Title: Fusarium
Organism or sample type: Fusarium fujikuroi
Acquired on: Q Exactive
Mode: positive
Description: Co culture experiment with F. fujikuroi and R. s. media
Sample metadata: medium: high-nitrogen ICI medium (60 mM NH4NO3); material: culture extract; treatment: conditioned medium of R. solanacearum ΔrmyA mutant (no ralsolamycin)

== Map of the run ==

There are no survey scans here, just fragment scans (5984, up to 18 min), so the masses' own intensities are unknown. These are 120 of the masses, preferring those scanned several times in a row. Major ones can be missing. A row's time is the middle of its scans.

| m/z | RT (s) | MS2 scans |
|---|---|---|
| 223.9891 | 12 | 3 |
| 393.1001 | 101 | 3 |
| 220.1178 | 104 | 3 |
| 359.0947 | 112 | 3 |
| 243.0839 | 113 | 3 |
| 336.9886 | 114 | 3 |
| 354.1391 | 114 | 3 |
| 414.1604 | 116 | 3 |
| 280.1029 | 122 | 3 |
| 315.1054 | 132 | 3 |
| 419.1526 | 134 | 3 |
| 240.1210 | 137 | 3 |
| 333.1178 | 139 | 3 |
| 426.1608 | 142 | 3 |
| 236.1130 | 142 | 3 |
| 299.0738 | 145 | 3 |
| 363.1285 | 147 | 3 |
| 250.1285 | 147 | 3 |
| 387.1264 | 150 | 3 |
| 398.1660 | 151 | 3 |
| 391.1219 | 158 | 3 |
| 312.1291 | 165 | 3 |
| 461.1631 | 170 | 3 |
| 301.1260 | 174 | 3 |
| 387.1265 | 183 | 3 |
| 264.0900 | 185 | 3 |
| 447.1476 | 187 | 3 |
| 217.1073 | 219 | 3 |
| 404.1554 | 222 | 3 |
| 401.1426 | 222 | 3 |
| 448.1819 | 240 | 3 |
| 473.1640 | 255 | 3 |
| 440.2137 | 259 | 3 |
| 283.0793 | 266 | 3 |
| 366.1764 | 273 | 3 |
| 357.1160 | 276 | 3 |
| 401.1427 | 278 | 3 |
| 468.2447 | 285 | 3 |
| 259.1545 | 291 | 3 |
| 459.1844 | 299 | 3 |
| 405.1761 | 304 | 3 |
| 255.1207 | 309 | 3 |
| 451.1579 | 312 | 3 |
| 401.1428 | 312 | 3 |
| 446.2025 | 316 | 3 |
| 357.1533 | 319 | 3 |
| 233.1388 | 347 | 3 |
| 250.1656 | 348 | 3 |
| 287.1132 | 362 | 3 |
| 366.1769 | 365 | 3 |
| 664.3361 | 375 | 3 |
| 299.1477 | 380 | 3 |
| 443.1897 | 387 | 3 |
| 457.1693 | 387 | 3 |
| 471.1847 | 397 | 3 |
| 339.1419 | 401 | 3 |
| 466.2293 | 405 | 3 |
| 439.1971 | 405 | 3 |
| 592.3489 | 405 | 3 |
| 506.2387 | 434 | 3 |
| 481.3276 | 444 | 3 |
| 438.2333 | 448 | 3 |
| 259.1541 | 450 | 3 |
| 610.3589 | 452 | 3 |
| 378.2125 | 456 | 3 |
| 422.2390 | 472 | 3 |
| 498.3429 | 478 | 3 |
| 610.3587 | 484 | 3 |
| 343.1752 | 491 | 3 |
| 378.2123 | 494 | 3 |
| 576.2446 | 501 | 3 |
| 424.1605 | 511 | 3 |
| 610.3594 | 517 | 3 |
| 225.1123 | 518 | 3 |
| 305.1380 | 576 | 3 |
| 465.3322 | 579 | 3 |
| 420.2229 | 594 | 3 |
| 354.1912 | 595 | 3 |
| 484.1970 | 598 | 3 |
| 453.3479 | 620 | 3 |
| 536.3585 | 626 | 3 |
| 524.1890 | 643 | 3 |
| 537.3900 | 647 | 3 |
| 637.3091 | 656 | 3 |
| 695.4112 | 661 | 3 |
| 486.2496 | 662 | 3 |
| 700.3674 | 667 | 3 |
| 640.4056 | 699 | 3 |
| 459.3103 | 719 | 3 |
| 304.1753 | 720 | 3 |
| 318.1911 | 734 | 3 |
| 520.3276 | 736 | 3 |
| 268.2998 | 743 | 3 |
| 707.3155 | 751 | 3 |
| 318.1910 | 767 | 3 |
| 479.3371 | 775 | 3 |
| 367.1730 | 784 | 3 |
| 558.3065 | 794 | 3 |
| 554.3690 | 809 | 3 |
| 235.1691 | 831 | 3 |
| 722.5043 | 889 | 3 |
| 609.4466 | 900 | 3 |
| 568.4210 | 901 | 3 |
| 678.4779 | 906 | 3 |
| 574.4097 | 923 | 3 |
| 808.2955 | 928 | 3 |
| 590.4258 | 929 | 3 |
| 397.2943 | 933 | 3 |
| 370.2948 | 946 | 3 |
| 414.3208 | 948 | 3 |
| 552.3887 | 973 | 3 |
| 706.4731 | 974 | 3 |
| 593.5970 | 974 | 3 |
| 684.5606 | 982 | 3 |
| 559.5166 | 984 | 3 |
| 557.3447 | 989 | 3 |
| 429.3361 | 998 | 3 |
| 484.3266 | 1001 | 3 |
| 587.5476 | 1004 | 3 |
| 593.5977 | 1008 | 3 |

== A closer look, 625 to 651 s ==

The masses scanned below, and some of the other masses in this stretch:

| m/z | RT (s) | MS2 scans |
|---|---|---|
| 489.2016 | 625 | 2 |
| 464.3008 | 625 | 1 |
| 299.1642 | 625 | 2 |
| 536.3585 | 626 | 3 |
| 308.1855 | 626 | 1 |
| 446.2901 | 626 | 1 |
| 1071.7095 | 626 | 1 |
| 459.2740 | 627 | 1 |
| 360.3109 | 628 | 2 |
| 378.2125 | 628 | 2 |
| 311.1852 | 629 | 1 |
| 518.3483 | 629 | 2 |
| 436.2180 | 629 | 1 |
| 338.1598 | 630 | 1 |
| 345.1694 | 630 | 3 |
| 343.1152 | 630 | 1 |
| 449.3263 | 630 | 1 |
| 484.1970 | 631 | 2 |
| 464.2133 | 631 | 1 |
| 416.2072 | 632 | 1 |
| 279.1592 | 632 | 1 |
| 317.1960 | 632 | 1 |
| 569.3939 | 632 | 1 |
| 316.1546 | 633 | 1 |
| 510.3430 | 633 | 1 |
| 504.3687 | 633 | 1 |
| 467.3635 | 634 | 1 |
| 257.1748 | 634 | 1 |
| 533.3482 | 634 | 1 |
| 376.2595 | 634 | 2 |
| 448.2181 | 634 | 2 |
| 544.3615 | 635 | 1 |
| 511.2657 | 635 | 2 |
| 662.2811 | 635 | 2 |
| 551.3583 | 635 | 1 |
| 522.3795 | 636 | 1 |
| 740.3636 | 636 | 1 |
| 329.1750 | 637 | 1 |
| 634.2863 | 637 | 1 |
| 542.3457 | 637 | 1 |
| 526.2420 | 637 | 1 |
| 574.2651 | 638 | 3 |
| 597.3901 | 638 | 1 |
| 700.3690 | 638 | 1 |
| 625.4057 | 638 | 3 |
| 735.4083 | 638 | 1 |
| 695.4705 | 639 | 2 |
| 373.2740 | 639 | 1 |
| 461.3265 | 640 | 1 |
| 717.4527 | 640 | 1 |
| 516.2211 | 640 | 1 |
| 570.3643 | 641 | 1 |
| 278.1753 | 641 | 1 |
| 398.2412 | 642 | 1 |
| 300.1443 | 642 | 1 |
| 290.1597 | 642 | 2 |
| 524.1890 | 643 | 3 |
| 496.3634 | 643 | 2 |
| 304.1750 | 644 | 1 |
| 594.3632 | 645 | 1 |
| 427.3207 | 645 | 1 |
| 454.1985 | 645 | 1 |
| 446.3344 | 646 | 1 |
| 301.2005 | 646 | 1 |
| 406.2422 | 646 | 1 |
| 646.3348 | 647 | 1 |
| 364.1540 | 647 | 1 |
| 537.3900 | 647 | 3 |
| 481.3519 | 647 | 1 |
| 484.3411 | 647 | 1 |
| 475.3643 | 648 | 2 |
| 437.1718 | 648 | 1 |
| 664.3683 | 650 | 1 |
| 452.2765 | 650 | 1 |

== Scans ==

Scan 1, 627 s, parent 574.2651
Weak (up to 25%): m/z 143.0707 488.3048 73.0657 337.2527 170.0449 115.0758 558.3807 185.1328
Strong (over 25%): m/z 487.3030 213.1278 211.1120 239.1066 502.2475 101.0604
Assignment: Likely formula C30H39NO10 ([M+H]+, ion C30H40NO10+). A better scan would help confirm this.
Peak formulas, by exact mass:
- 73.0657: C4H9O+
- 101.0604: C5H9O2+
- 115.0758: C6H11O2+
- 170.0449: C7H8NO4+
- 185.1328: C14H17+
- 211.1120: C15H15O+
- 213.1278: C15H17O+
- 239.1066: C16H15O2+
- 337.2527: C24H33O+
- 502.2475: C27H36NO8+ (C3H4O2 lost)

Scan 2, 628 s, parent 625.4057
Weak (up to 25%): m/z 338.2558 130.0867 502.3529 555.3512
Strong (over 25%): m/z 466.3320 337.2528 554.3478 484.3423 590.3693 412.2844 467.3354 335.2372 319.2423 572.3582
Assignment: Likely formula C33H53NO9 ([M+NH4]+, ion C33H57N2O9+).
Peak formulas, by exact mass:
- 130.0867: C6H12NO2+
- 319.2423: C24H31+
- 335.2372: C24H31O+
- 337.2528: C24H33O+
- 412.2844: C23H40O6+•
- 466.3320: C30H44NO3+
- 484.3423: C30H46NO4+
- 502.3529: C30H48NO5+ (C3H9NO4 lost)
- 554.3478: C33H48NO6+
- 572.3582: C33H50NO7+ (2 H2O + NH3 lost)
- 590.3693: C33H52NO8+ (H2O + NH3 lost)

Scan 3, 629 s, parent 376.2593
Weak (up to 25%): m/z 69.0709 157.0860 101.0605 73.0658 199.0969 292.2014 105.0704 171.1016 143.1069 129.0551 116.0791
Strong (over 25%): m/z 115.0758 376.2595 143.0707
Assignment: Likely formula C21H33N3O3 ([M+H]+, ion C21H34N3O3+). A better scan would help confirm this.
Peak formulas, by exact mass:
- 69.0709: C5H9+
- 73.0658: C4H9O+
- 101.0605: C5H9O2+
- 105.0704: C8H9+
- 115.0758: C6H11O2+
- 129.0551: C6H9O3+
- 143.1069: C8H15O2+
- 157.0860: C8H13O3+
- 171.1016: C9H15O3+
- 292.2014: C16H26N3O2+ (C5H8O lost)
- 376.2595: C21H34N3O3+ (precursor)
Possible structures for C21H33N3O3 [M+H]+ (probability):
- CC(C)(C)C(=O)Nc1cc(NC(=O)C(C)(C)C)cc(NC(=O)C(C)(C)C)c1, p=14%
- other, p=86%

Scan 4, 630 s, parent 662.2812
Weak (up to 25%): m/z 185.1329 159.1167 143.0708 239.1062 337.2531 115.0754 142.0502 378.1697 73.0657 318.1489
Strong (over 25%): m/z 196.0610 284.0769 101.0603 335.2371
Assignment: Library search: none. Candidate ion formulas, none certain: C33H44NO13+ 0.20. Low-mass fragments fit 159.1167 C12H15+, 142.0502 C6H8NO3+, 101.0603 C5H9O2+, 73.0657 C4H9O+.

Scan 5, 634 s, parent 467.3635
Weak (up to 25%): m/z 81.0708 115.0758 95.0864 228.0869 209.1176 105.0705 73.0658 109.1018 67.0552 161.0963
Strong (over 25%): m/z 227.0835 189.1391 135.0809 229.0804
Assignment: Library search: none. No formula scored well. Low-mass fragments fit 109.1018 C8H13+, 105.0705 C8H9+, 95.0864 C7H11+, 81.0708 C6H9+, 73.0658 C4H9O+, 67.0552 C5H7+.

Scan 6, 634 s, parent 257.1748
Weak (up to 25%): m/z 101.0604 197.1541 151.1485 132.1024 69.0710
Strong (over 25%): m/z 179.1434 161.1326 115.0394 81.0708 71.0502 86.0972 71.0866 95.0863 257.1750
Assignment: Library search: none. No formula scored well. Mass differences fit C2H4O2 to 197.1541. Low-mass fragments fit 151.1485 C11H19+, 115.0394 C5H7O3+, 101.0604 C5H9O2+, 95.0863 C7H11+, 86.0972 C5H12N+, 81.0708 C6H9+, 71.0866 C5H11+, 71.0502 C4H7O+, 69.0710 C5H9+.

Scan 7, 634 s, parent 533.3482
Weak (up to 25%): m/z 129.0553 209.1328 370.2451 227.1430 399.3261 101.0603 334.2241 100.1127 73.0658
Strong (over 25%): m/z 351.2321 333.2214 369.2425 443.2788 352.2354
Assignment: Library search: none. No formula scored well. Low-mass fragments fit 100.1127 C6H14N+, 73.0658 C4H9O+.

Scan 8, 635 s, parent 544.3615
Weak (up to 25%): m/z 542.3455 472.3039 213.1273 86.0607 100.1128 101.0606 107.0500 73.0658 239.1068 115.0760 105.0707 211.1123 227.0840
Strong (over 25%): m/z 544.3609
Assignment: Likely formula C30H51NO6 ([M+Na]+, ion C30H51NNaO6+). Class: Steroids and steroid derivatives. This ion alone may not settle the call.
Peak formulas, by exact mass:
- 73.0658: C4H9O+
- 86.0607: C4H8NO+
- 100.1128: C6H14N+
- 101.0606: C5H9O2+
- 105.0707: C8H9+
- 107.0500: C7H7O+
- 115.0760: C6H11O2+
- 211.1123: C15H15O+
- 213.1273: C15H17O+
- 472.3039: C26H43NNaO5+ (C4H8O lost)
- 544.3609: C30H51NNaO6+ (precursor)

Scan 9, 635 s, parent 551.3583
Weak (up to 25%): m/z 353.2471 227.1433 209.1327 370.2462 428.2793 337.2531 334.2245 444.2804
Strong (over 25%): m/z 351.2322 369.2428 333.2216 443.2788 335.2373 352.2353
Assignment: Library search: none. No formula scored well.

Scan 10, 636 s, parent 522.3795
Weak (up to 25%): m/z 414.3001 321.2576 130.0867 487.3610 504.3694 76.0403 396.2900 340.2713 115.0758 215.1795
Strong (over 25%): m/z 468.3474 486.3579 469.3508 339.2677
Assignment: Comes out with scan 8, and the two masses fit one molecule, C30H51NO6, as [M+Na]+ there and [M+H]+ here. The ion is then C30H52NO6+.
Peak formulas, by exact mass:
- 76.0403: C2H6NO2+
- 115.0758: C6H11O2+
- 130.0867: C6H12NO2+
- 215.1795: C16H23+
- 396.2900: C23H40O5+•
- 468.3474: C30H46NO3+ (3 H2O lost)
- 486.3579: C30H48NO4+ (2 H2O lost)
- 504.3694: C30H50NO5+ (H2O lost)

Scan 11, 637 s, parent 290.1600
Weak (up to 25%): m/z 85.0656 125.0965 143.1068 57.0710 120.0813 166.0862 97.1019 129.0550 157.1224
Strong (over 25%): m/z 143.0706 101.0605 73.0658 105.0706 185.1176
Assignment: Likely formula C13H20O6 ([M+NH4]+, ion C13H24NO6+).
Peak formulas, by exact mass:
- 57.0710: C4H9+
- 73.0658: C4H9O+
- 85.0656: C5H9O+
- 97.1019: C7H13+ (C6H11NO6 lost)
- 101.0605: C5H9O2+ (C8H15NO4 lost)
- 105.0706: C8H9+
- 125.0965: C8H13O+ (C5H11NO5 lost)
- 129.0550: C6H9O3+ (C7H15NO3 lost)
- 143.1068: C8H15O2+ (C5H9NO4 lost)
- 157.1224: C9H17O2+ (C4H7NO4 lost)
- 185.1176: C10H17O3+ (C3H7NO3 lost)

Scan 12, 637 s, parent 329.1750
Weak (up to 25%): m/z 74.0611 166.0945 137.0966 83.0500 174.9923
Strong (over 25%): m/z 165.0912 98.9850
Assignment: The ion is C20H25O4+.
Peak formulas, by exact mass:
- 137.0966: C9H13O+ (C11H12O3 lost)
- 165.0912: C10H13O2+ (C10H12O2 lost)

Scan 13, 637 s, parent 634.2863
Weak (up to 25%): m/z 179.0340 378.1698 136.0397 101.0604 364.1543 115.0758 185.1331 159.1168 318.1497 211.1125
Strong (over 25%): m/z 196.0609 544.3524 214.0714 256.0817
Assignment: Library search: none. No formula scored well. Low-mass fragments fit 159.1168 C12H15+, 101.0604 C5H9O2+.

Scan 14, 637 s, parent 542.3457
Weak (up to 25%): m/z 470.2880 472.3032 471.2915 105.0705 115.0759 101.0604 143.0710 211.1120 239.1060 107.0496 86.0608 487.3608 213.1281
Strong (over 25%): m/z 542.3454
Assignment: Likely formula C30H49NO6 ([M+Na]+, ion C30H49NNaO6+). This ion alone may not settle the call.
Peak formulas, by exact mass:
- 86.0608: C4H8NO+
- 101.0604: C5H9O2+
- 105.0705: C8H9+
- 107.0496: C7H7O+
- 115.0759: C6H11O2+
- 211.1120: C15H15O+
- 213.1281: C15H17O+
- 239.1060: C14H16NaO2+
- 470.2880: C26H41NNaO5+ (C4H8O lost)
- 472.3032: C26H43NNaO5+ (C4H6O lost)
- 542.3454: C30H49NNaO6+ (precursor)

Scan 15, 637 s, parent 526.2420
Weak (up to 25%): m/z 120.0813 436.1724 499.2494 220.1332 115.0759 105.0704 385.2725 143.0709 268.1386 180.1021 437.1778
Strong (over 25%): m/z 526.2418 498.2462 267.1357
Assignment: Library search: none. No formula scored well. Low-mass fragments fit 120.0813 C8H10N+, 105.0704 C8H9+.

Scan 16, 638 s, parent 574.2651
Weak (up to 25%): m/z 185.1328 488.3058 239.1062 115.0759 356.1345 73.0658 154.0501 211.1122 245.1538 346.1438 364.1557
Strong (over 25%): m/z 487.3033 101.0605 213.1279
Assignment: Likely formula C30H39NO10 ([M+H]+, ion C30H40NO10+). A better scan would help confirm this.
Peak formulas, by exact mass:
- 73.0658: C4H9O+
- 101.0605: C5H9O2+
- 115.0759: C6H11O2+
- 154.0501: C7H8NO3+
- 185.1328: C14H17+
- 211.1122: C15H15O+
- 213.1279: C15H17O+
- 239.1062: C16H15O2+
- 245.1538: C16H21O2+
- 346.1438: C19H22O6+•
- 356.1345: C16H22NO8+
- 364.1557: C22H22NO4+

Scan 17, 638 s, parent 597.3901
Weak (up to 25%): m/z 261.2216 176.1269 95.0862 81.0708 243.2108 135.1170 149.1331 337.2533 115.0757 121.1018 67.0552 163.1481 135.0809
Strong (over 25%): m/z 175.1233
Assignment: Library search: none. Candidate ion formulas, none certain: C35H53N2O6+ 0.09. Low-mass fragments fit 163.1481 C12H19+, 149.1331 C11H17+, 135.1170 C10H15+, 121.1018 C9H13+, 95.0862 C7H11+, 81.0708 C6H9+, 67.0552 C5H7+.

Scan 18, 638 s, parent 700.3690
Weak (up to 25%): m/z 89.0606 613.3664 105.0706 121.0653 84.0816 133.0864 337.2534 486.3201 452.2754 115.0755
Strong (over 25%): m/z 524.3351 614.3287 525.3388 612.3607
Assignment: Ion formula probably C39H50N5O7+. A better scan would help confirm this.

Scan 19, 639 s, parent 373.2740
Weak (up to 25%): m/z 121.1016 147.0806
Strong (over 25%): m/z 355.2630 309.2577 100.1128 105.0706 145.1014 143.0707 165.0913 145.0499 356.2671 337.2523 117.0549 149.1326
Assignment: The ion is C24H37O3+. Class: Steroids and steroid derivatives.
Peak formulas, by exact mass:
- 105.0706: C8H9+
- 117.0549: C5H9O3+
- 121.1016: C9H13+
- 145.1014: C11H13+
- 147.0806: C10H11O+
- 149.1326: C11H17+
- 165.0913: C10H13O2+
- 309.2577: C23H33+ (CH2O2 + H2O lost)
- 337.2523: C24H33O+ (2 H2O lost)
- 355.2630: C24H35O2+ (H2O lost)
Possible structures (probability):
- 12-Ketolithocholic acid, CC(CCC(=O)O)C1CCC2C3CCC4CC(O)CCC4(C)C3CC(=O)C12C as [M+H-H2O]+, p=7%
- CC(CCC(=O)O)C1CCC2C3=CCC4CCCCC4(C)C3CC(=O)C21C as [M+H]+ (in silico), p=6%
- other, p=87%

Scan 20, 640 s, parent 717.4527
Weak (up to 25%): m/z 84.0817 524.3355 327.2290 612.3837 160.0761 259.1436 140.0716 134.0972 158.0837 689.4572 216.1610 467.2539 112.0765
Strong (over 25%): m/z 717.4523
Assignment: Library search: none. No formula scored well. Low-mass fragments fit 140.0716 C7H10NO2+, 134.0972 C9H12N+, 112.0765 C6H10NO+, 84.0817 C5H10N+.

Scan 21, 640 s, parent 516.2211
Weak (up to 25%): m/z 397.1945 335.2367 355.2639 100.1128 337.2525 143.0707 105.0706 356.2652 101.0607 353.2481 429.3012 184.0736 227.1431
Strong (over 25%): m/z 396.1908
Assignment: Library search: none. No formula scored well. Low-mass fragments fit 105.0706 C8H9+, 101.0607 C5H9O2+, 100.1128 C6H14N+.

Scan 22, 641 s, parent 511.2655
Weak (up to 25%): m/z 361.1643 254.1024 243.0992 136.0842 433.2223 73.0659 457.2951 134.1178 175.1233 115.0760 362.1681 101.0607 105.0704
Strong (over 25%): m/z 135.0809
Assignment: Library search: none. No formula scored well. Low-mass fragments fit 134.1178 C6H16NO2+, 73.0659 C4H9O+.

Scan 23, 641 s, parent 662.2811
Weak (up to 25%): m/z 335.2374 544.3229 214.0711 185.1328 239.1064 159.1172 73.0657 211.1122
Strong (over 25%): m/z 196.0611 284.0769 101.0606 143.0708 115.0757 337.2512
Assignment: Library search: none. No formula scored well. Low-mass fragments fit 159.1172 C12H15+, 101.0606 C5H9O2+, 73.0657 C4H9O+.

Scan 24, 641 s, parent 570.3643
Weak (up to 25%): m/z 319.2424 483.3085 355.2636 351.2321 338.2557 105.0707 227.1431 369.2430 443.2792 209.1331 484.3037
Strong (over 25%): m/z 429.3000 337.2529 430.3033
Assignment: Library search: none. No formula scored well. Low-mass fragments fit 105.0707 C8H9+.

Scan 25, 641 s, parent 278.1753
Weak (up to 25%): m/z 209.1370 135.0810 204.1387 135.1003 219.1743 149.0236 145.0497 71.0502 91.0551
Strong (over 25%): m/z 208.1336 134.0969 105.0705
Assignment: Likely formula C16H23NO3 ([M+H]+, ion C16H24NO3+). Class: Carboxylic acids and derivatives.
Peak formulas, by exact mass:
- 71.0502: C4H7O+
- 105.0705: C8H9+ (C8H15NO3 lost)
- 134.0969: C9H12N+ (C7H12O3 lost)
- 135.0810: C9H11O+ (C7H13NO2 lost)
- 149.0236: C8H5O3+ (C8H19N lost)
- 204.1387: C13H18NO+ (C3H6O2 lost)
- 208.1336: C12H18NO2+ (C4H6O lost)
- 219.1743: C15H23O+ (CHNO2 lost)

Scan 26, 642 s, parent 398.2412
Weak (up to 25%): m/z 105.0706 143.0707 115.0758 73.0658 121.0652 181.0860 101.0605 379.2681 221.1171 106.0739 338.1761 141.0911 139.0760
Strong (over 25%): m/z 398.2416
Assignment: Likely formula C21H33N3O3 ([M+Na]+, ion C21H33N3NaO3+). This ion alone may not settle the call.
Peak formulas, by exact mass:
- 73.0658: C4H9O+
- 101.0605: C5H9O2+
- 105.0706: C8H9+
- 115.0758: C6H11O2+
- 121.0652: C8H9O+
- 139.0760: C8H11O2+
- 141.0911: C8H13O2+
- 181.0860: C10H13O3+
- 338.1761: C19H25NNaO3+ (C2H8N2 lost)
- 398.2416: C21H33N3NaO3+ (precursor)

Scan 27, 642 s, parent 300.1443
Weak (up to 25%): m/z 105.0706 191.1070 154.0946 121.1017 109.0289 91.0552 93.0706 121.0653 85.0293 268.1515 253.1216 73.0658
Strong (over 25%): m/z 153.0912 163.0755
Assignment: Ion formula probably C14H22NO6+.
Peak formulas, by exact mass:
- 73.0658: C4H9O+
- 85.0293: C4H5O2+
- 91.0552: C7H7+
- 93.0706: C7H9+
- 105.0706: C8H9+ (C6H13NO6 lost)
- 109.0289: C6H5O2+ (C8H17NO4 lost)
- 121.0653: C8H9O+ (C6H13NO5 lost)
- 121.1017: C9H13+ (C5H9NO6 lost)
- 153.0912: C9H13O2+ (C5H9NO4 lost)
- 163.0755: C10H11O2+ (C4H11NO4 lost)
- 191.1070: C12H15O2+ (C2H7NO4 lost)

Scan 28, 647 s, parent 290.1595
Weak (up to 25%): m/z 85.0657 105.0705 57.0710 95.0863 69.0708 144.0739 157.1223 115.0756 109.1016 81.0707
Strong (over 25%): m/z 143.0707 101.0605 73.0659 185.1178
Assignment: Likely formula C13H20O6 ([M+NH4]+, ion C13H24NO6+).
Peak formulas, by exact mass:
- 57.0710: C4H9+
- 69.0708: C5H9+
- 73.0659: C4H9O+
- 81.0707: C6H9+
- 85.0657: C5H9O+
- 95.0863: C7H11+ (C6H13NO6 lost)
- 101.0605: C5H9O2+ (C8H15NO4 lost)
- 105.0705: C8H9+
- 109.1016: C8H13+ (C5H11NO6 lost)
- 115.0756: C6H11O2+ (C7H13NO4 lost)
- 157.1223: C9H17O2+ (C4H7NO4 lost)
- 185.1178: C10H17O3+ (C3H7NO3 lost)

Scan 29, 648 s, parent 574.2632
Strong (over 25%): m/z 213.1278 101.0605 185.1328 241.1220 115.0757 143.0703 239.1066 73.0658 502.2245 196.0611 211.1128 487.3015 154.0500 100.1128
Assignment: Likely formula C30H39NO10 ([M+H]+, ion C30H40NO10+). A better scan would help confirm this.
Peak formulas, by exact mass:
- 73.0658: C4H9O+
- 100.1128: C6H14N+
- 101.0605: C5H9O2+
- 115.0757: C6H11O2+
- 154.0500: C7H8NO3+
- 185.1328: C14H17+
- 196.0611: C9H10NO4+
- 211.1128: C15H15O+
- 213.1278: C15H17O+
- 239.1066: C16H15O2+
- 241.1220: C16H17O2+
- 502.2245: C30H32NO6+

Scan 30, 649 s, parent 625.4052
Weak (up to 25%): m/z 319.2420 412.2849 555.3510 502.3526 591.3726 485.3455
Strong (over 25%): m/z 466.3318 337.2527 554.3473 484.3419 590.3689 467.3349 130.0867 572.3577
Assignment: Likely formula C33H53NO9 ([M+NH4]+, ion C33H57N2O9+).
Peak formulas, by exact mass:
- 130.0867: C6H12NO2+
- 319.2420: C24H31+
- 337.2527: C24H33O+
- 412.2849: C23H40O6+•
- 466.3318: C30H44NO3+
- 502.3526: C30H48NO5+ (C3H9NO4 lost)
- 572.3577: C33H50NO7+ (2 H2O + NH3 lost)
- 590.3689: C33H52NO8+ (H2O + NH3 lost)

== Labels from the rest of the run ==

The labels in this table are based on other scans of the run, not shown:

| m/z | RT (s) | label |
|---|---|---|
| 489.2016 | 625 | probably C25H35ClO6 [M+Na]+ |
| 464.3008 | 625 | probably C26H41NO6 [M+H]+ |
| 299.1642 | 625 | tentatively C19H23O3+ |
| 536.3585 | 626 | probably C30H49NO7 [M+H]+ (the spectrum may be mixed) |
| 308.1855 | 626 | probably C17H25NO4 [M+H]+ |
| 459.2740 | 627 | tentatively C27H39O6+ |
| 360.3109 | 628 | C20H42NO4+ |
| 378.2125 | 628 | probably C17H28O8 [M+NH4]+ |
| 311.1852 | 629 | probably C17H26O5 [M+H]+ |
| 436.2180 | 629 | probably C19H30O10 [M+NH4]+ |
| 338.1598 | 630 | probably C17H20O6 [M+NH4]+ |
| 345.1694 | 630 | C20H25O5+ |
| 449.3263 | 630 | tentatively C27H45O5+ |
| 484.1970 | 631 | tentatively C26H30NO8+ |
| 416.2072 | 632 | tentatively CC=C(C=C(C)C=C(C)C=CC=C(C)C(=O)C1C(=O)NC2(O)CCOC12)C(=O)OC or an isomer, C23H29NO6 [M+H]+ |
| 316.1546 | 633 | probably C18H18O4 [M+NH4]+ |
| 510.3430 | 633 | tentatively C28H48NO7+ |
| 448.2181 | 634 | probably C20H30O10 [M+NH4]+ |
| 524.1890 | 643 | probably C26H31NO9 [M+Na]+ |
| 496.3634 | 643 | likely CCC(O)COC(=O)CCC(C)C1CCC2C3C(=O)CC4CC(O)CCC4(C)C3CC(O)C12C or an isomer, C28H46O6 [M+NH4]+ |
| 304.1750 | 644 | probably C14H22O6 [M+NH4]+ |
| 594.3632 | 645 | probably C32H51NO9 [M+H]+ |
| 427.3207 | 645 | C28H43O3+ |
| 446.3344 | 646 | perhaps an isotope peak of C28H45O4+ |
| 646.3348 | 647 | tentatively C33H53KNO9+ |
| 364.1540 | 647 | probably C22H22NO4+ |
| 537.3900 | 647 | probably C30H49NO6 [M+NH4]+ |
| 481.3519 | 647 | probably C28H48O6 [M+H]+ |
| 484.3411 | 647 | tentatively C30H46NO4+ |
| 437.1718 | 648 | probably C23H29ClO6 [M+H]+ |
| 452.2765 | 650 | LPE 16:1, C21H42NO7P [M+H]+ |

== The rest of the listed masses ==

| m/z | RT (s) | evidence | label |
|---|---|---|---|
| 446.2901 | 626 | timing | probably [M+H-H2O]+ of the molecule that gives 464.3008 (C26H41NO6) |
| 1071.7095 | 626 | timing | probably [2M+H]+ of the molecule that gives 536.3585 (C30H49NO7) |
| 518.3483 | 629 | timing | probably [M+H-H2O]+ of the molecule that gives 536.3585 (C30H49NO7) |
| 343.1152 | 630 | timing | probably [M+Na]+ of the molecule that gives 338.1598 (C17H20O6) |
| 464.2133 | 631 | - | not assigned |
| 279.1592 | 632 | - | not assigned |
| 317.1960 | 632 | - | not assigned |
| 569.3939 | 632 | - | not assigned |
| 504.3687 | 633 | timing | probably [M+H-H2O]+ of the molecule that gives 522.3795 (C30H51NO6) |
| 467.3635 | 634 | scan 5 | not assigned |
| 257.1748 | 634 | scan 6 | not assigned |
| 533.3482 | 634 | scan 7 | not assigned |
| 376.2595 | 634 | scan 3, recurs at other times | probably C21H33N3O3 [M+H]+ (perhaps background, or a peak's tail) |
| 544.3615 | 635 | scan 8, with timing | probably [M+Na]+ of the molecule that gives 522.3795 (C30H51NO6) |
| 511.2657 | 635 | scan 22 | not assigned |
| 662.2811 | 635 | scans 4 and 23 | not assigned |
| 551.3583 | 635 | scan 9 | not assigned |
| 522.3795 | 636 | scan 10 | probably C30H51NO6 [M+H]+ |
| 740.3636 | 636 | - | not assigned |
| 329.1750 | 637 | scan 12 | C20H25O4+ |
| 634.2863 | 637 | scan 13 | not assigned |
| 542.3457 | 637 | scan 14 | probably C30H49NO6 [M+Na]+ |
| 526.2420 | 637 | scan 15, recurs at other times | not assigned (perhaps background, or a peak's tail) |
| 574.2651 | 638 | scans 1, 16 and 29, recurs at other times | probably C30H39NO10 [M+H]+ (perhaps background, or a peak's tail) |
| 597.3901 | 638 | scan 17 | not assigned |
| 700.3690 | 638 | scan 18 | tentatively C39H50N5O7+ |
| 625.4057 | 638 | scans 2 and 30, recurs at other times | probably C33H53NO9 [M+NH4]+ (perhaps background, or a peak's tail) |
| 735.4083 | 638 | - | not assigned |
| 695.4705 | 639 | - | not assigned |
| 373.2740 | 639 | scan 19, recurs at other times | C24H37O3+ (perhaps background, or a peak's tail) |
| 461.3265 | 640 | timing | probably [M+H-H2O]+ of the molecule that gives 496.3634 (C28H46O6) |
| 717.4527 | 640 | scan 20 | not assigned |
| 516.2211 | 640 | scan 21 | not assigned |
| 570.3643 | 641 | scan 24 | not assigned |
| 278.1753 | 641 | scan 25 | probably C16H23NO3 [M+H]+ |
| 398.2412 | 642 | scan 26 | probably C21H33N3O3 [M+Na]+ |
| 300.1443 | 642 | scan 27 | tentatively C14H22NO6+ |
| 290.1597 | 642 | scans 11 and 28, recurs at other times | probably C13H20O6 [M+NH4]+ (perhaps background, or a peak's tail) |
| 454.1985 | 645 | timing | probably [M+NH4]+ of the molecule that gives 437.1718 (C23H29ClO6) |
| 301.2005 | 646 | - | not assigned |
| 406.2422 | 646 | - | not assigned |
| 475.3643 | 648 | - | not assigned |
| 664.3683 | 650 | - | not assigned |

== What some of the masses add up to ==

- At 625 s, 2 masses probably come from one molecule, C26H41NO6: 464.3008 [M+H]+ and 446.2901 [M+H-H2O]+.
- At 626 s, 3 masses probably come from one molecule, C30H49NO7: 536.3585 [M+H]+, 518.3483 [M+H-H2O]+ and 1071.7095 [2M+H]+.
- At 630 s, 2 masses probably come from one molecule, C17H20O6: 338.1598 [M+NH4]+ and 343.1152 [M+Na]+.
- At 636 s, 3 masses probably come from one molecule, C30H51NO6: 522.3795 [M+H]+, 544.3615 [M+Na]+ and 504.3687 [M+H-H2O]+.
- At 643 s, 2 masses probably come from one molecule, likely CCC(O)COC(=O)CCC(C)C1CCC2C3C(=O)CC4CC(O)CCC4(C)C3CC(O)C12C or an isomer (C28H46O6): 496.3634 [M+NH4]+ and 461.3265 [M+H-H2O]+.
- At 648 s, 2 masses probably come from one molecule, C23H29ClO6: 437.1718 [M+H]+ and 454.1985 [M+NH4]+.